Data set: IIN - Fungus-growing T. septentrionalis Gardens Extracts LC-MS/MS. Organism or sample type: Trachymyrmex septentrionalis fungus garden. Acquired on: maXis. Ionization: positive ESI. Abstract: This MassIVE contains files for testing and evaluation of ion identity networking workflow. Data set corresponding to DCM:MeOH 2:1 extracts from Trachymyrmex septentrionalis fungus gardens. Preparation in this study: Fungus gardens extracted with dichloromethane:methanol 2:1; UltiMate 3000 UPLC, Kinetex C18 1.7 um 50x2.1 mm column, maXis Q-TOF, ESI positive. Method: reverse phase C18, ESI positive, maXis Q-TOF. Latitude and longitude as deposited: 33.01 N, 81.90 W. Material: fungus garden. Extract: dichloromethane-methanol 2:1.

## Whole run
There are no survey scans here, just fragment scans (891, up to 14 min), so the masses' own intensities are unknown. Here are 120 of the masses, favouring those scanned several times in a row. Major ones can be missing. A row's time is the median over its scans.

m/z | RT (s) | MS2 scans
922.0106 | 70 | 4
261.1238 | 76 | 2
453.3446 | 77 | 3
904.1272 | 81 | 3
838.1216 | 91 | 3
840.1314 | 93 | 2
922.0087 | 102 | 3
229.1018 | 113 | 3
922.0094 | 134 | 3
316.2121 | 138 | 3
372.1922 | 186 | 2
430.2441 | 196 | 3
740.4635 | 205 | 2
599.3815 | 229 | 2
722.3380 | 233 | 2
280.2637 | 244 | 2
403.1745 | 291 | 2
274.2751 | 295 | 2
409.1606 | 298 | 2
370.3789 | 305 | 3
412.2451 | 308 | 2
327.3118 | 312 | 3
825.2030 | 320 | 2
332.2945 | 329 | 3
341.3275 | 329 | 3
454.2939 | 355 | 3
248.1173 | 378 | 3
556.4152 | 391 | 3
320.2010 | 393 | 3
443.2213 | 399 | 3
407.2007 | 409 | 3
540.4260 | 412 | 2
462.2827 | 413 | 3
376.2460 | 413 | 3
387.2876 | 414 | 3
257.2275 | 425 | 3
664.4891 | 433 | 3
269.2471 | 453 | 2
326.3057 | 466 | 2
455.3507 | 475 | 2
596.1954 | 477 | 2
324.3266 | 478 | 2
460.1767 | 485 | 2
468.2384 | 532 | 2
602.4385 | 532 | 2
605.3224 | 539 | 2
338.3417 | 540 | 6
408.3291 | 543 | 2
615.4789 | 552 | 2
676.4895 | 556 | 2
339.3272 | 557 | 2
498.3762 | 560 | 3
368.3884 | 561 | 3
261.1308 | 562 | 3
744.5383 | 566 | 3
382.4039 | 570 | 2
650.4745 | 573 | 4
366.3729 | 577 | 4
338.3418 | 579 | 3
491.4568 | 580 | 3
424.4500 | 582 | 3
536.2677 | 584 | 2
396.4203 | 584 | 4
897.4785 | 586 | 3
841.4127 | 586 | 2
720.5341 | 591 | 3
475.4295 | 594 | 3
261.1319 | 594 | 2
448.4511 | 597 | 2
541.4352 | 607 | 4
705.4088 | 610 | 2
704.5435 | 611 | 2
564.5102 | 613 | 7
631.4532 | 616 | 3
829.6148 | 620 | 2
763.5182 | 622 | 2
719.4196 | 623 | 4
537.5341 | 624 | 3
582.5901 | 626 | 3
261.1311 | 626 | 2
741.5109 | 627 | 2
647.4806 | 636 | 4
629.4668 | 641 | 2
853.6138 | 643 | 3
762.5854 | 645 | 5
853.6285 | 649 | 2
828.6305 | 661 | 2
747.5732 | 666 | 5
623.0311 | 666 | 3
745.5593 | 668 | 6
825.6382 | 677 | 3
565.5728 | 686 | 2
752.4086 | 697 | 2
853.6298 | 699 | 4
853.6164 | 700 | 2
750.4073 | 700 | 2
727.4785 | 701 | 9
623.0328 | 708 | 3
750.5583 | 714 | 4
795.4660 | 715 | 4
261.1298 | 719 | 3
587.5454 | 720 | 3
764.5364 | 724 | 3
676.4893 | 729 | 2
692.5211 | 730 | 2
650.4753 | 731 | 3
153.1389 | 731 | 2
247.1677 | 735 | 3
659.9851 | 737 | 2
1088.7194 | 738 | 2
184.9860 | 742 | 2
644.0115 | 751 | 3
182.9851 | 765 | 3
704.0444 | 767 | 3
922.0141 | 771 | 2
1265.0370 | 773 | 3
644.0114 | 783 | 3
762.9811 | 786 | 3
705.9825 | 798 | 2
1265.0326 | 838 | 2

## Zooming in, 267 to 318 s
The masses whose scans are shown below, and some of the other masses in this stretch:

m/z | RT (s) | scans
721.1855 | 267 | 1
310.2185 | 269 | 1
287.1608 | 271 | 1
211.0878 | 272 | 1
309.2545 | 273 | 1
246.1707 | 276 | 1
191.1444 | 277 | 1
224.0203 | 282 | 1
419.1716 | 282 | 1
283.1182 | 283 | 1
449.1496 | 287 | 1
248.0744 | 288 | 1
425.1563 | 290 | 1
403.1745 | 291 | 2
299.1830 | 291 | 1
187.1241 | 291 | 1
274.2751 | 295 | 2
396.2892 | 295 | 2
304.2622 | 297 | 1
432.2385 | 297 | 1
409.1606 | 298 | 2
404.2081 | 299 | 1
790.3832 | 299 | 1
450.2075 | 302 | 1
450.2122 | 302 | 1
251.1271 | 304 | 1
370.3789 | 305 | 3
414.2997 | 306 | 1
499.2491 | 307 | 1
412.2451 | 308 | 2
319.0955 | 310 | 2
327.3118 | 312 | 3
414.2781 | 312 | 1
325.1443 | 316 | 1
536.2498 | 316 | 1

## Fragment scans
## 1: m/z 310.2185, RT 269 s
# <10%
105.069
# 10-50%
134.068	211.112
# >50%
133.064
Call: Tentative composition C21H28NO+. Confidence 0.77.
Assigned peaks: m/z 105.069 C8H9+ | m/z 133.064 C9H9O+ (C12H19N lost) | m/z 211.112 C15H15O+ (C6H13N lost)

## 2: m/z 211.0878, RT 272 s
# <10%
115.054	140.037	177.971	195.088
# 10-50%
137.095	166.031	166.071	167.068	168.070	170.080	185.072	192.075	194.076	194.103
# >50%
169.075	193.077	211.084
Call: Mass differences fit H2O to 193.077. Ranked ion formulas (unconfirmed): C13H11N2O+ 0.69. If right, neutral C13H10N2O, [M+H]+. Under C13H11N2O+: assigned product ions: 193.077 C13H9N2+, 185.072 C11H9N2O+, 169.075 C11H9N2+, 115.054 C9H7+. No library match.

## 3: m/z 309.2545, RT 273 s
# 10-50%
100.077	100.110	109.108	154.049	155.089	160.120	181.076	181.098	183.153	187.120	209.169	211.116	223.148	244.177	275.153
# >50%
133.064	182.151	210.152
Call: Tentative composition C18H33N2O2+. This scan alone may not settle the call. Some main peaks are unassigned, so the spectrum may be mixed.

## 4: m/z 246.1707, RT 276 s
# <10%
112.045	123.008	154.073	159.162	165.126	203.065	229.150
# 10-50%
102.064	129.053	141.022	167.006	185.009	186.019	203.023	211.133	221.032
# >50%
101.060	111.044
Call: Tentative composition C12H24NO4+. Confidence 0.83.
Assigned peaks: m/z 101.060 C5H9O2+ (C7H15NO2 lost) | m/z 111.044 C6H7O2+ | m/z 165.126 C11H17O+ | m/z 211.133 C12H19O3+ (H2O + NH3 lost)

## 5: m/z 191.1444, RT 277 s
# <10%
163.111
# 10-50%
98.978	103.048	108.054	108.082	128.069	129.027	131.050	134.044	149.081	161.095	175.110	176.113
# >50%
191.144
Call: Tentative composition C13H19O+. This scan alone may not settle the call. Some main peaks are unassigned, so the spectrum may be mixed.

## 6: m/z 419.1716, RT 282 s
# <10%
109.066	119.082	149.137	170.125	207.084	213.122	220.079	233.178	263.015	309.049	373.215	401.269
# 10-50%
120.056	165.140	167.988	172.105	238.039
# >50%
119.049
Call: Small ions: 165.140 C10H17N2+, 109.066 C7H9O+. No confident formula. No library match.

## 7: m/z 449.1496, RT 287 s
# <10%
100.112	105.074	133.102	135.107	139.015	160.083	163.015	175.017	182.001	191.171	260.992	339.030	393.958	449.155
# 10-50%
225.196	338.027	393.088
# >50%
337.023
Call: Mass differences fit C4H8 to 393.088. Small ions: 133.102 C10H13+. No confident formula. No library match.

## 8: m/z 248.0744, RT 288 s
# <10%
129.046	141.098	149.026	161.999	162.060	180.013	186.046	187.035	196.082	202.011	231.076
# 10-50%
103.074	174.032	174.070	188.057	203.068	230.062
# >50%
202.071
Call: Ranked ion formulas (unconfirmed): C9H14NO7+ 0.48. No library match.

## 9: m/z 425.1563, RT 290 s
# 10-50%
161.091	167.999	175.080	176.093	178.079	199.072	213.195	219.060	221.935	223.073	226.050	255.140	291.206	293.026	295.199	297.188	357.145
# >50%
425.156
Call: Small ions: 161.091 C6H13N2O3+. No confident formula. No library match.

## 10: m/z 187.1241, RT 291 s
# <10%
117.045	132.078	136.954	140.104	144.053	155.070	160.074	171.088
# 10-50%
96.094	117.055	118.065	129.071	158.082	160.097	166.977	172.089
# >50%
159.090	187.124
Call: Small ions: 129.071 C10H9+. No confident formula. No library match.

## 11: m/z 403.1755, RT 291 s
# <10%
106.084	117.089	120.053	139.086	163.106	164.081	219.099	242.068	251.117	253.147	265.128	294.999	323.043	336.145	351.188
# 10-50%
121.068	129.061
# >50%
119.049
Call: Small ions: 163.106 C6H15N2O3+. Ranked ion formulas (unconfirmed): C23H23N4O3+ 0.09. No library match.

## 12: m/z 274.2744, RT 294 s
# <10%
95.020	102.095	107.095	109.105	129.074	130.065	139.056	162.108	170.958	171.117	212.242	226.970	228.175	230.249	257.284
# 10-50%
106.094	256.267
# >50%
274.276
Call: Tentative composition C16H36NO2+.

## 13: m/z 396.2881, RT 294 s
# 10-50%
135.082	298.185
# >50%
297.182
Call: Tentative composition C26H38NO2+. This scan alone may not settle the call. Some main peaks are unassigned, so the spectrum may be mixed.

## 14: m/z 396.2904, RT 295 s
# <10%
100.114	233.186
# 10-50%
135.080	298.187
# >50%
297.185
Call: Tentative composition C26H38NO2+. Confidence 0.83.
Assigned peaks: m/z 135.080 C9H11O+ | m/z 297.185 C20H25O2+ (C6H13N lost)

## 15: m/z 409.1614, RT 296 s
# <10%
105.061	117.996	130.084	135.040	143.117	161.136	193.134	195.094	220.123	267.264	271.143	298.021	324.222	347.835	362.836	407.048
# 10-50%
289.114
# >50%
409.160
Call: Tentative composition C22H26NaO6+. This scan alone may not settle the call.

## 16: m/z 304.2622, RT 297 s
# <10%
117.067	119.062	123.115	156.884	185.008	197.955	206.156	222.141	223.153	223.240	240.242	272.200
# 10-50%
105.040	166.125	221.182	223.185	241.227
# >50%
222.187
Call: Tentative composition C20H34NO+. Some main peaks are unassigned, so the spectrum may be mixed.

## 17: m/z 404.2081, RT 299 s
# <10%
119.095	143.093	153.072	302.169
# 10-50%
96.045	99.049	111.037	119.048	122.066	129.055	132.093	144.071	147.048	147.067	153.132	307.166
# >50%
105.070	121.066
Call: Likely formula C22H26O6 ([M+NH4]+, ion C22H30NO6+). This scan alone may not settle the call. Confidence 0.86.
Assigned peaks: m/z 105.070 C8H9+ | m/z 119.048 C8H7O+ | m/z 121.066 C8H9O+ | m/z 129.055 C6H9O3+
Chance of each structure for C22H26O6 [M+NH4]+: Cc1ccc(C2OC3COC(c4ccc(C)cc4)OC3C(C(O)CO)O2)cc1: 0.28 | Cc1ccc(C2OCC(C3OC(c4ccc(C)cc4)OC3C(O)CO)O2)cc1: 0.09 | Cc1ccc(C2OCC(C(O)C(O)C3COC(c4ccc(C)cc4)O3)O2)cc1: 0.08 | Cc1ccc(COC2OC3COC(c4ccc(C)cc4)OC3C(O)C2O)cc1: 0.06 | CC1(c2ccccc2)OC2COC(C)(c3ccccc3)OC2C(C(O)CO)O1: 0.04 | something else: 0.45

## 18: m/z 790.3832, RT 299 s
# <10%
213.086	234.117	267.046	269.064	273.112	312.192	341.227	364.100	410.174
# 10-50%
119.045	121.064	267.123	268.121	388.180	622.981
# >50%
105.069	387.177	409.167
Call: Appears at about the same time as scan 17, and together they fit one molecule, C22H26O6, as [M+NH4]+ there and [2M+NH4]+ here. The ion is then C44H56NO12+.
Assigned peaks: m/z 105.069 C8H9+ | m/z 121.064 C8H9O+ | m/z 267.123 C14H19O5+ | m/z 269.064 C12H13O7+ | m/z 273.112 C16H17O4+ | m/z 341.227 C26H29+

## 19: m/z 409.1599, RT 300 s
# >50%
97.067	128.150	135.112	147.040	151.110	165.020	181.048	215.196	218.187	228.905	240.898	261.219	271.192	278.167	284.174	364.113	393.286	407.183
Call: Comes out with scan 17, and together they fit one molecule, C22H26O6, as [M+NH4]+ there and [M+Na]+ here. That would make the ion C22H26NaO6+.

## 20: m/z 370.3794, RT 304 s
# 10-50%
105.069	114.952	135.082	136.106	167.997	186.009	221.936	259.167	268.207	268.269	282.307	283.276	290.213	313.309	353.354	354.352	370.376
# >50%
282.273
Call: Tentative composition C22H48N3O+. Some main peaks are unassigned, so the spectrum may be mixed.

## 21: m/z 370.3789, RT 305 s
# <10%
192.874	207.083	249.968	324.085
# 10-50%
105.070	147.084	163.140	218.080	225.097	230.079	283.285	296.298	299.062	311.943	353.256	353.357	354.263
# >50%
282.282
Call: Tentative composition C22H48N3O+.

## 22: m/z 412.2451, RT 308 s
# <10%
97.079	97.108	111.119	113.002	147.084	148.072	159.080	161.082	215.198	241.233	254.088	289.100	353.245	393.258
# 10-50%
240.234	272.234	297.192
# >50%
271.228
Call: lysophosphatidylethanolamine; LPE 13:0; C18H38NO7P; [M+H]+. Branching and the place of the chain on the backbone are not determined.
Assigned peaks: m/z 159.080 C11H11O+ | m/z 161.082 C7H13O4+ | m/z 240.234 C15H30NO+ (C3H9O6P lost) | m/z 271.228 C16H31O3+ (C2H8NO4P lost) | m/z 353.245 C17H38O5P+ (CHNO2 lost)

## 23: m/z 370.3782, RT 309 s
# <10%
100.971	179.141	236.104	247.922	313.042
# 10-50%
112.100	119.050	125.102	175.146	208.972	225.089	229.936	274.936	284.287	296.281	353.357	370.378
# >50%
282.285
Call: Tentative composition C22H48N3O+. This scan alone may not settle the call. Some main peaks are unassigned, so the spectrum may be mixed.

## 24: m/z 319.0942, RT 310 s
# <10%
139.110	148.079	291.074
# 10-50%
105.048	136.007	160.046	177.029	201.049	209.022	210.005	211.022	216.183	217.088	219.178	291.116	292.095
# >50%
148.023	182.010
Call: Tentative composition C18H16NaO4+. This ion alone may not settle the call. Some main peaks are unassigned, so the spectrum may be mixed.

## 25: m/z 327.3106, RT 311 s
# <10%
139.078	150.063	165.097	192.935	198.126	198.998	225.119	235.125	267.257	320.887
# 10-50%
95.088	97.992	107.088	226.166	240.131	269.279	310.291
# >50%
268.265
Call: Likely formula C18H38N4O ([M+H]+, ion C18H39N4O+). This scan alone may not settle the call. Confidence 0.92.
Assigned peaks: m/z 268.265 C17H34NO+ (CH5N3 lost)
Chance of each structure for C18H38N4O [M+H]+: N-[4-(diaminomethylideneamino)butyl]tridecanamide, CCCCCCCCCCCCC(=O)NCCCCNC(=N)N (in silico): 0.12 | something else: 0.88

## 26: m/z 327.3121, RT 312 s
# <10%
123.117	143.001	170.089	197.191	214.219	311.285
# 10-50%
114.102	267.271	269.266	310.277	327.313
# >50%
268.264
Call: Likely formula C18H38N4O ([M+H]+, ion C18H39N4O+). This scan alone may not settle the call. Confidence 0.92.
Assigned peaks: m/z 114.102 C5H12N3+ | m/z 123.117 C9H15+ | m/z 197.191 C13H25O+ (C5H14N4 lost) | m/z 268.264 C17H34NO+ (CH5N3 lost) | m/z 327.313 C18H39N4O+ (precursor)
Chance of each structure for C18H38N4O [M+H]+: N-[4-(diaminomethylideneamino)butyl]tridecanamide, CCCCCCCCCCCCC(=O)NCCCCNC(=N)N (in silico): 0.12 | something else: 0.88

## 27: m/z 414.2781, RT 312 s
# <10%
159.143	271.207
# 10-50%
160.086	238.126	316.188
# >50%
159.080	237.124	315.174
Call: Ranked ion formulas (unconfirmed): C21H40N3O3S+ 0.13. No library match.

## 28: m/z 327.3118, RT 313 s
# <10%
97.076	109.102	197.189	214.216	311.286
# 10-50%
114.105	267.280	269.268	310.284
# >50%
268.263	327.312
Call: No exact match. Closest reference: 1-(4-aminobutyl)guanidine dodecanoic acid, CCCCCCCCCCCC(=O)NCCCCN=C(N)N ([M+H]+ 313.2962), shifted by +14.0157 (+CH2). 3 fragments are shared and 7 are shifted. Formula C18H38N4O, [M+H]+. Likely change: one more CH2 (methylated form or homolog). The formula is firmer than the structure.
Assigned peaks: m/z 97.076 C5H9N2+ | m/z 109.102 C8H13+ | m/z 214.216 C13H28NO+ (C5H11N3 lost) | m/z 267.280 C17H35N2+ (CH4N2O lost) | m/z 268.263 C17H34NO+ (CH5N3 lost) | m/z 310.284 C18H36N3O+ (NH3 lost) | m/z 327.312 C18H39N4O+ (precursor)

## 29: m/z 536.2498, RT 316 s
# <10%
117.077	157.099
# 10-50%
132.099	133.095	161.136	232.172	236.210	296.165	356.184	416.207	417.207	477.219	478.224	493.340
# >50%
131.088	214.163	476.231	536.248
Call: Mass differences fit C2H4O2 to 476.231, C6H12O6 to 356.184. No confident formula. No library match.

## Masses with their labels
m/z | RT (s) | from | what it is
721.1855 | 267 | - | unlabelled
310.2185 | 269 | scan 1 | tentatively C21H28NO+
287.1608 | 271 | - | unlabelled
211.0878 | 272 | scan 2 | unlabelled
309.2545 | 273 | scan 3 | tentatively C18H33N2O2+ (the spectrum may be mixed)
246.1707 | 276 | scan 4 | tentatively C12H24NO4+
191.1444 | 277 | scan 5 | tentatively C13H19O+ (the spectrum may be mixed)
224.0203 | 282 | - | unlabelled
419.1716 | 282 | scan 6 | unlabelled
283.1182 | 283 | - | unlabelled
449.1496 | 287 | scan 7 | unlabelled
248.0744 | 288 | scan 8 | unlabelled
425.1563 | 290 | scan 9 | unlabelled
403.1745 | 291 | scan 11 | unlabelled
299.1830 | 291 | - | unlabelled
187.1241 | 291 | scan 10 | unlabelled
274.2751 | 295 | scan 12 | tentatively C16H36NO2+
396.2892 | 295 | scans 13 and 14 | tentatively C26H38NO2+ (the spectrum may be mixed)
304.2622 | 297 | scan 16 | tentatively C20H34NO+ (the spectrum may be mixed)
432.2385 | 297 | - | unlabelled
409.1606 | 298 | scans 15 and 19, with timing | probably [M+Na]+ of the molecule that gives 404.2081 (C22H26O6)
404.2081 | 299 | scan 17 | probably C22H26O6 [M+NH4]+
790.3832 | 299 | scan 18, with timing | probably [2M+NH4]+ of the molecule that gives 404.2081 (C22H26O6)
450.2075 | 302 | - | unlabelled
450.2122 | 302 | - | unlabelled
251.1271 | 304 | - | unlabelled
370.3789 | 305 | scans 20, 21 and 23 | tentatively C22H48N3O+ (the spectrum may be mixed)
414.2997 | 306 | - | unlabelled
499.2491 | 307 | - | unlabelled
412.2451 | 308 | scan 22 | LPE 13:0, C18H38NO7P [M+H]+
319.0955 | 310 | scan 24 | tentatively C18H16NaO4+ (the spectrum may be mixed)
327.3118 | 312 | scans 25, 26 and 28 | probably C18H38N4O [M+H]+
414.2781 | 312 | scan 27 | unlabelled
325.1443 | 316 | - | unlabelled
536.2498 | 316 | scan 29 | unlabelled

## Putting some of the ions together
- At 299 s, 3 masses probably come from one molecule, C22H26O6: 404.2081 [M+NH4]+, 409.1606 [M+Na]+ and 790.3832 [2M+NH4]+.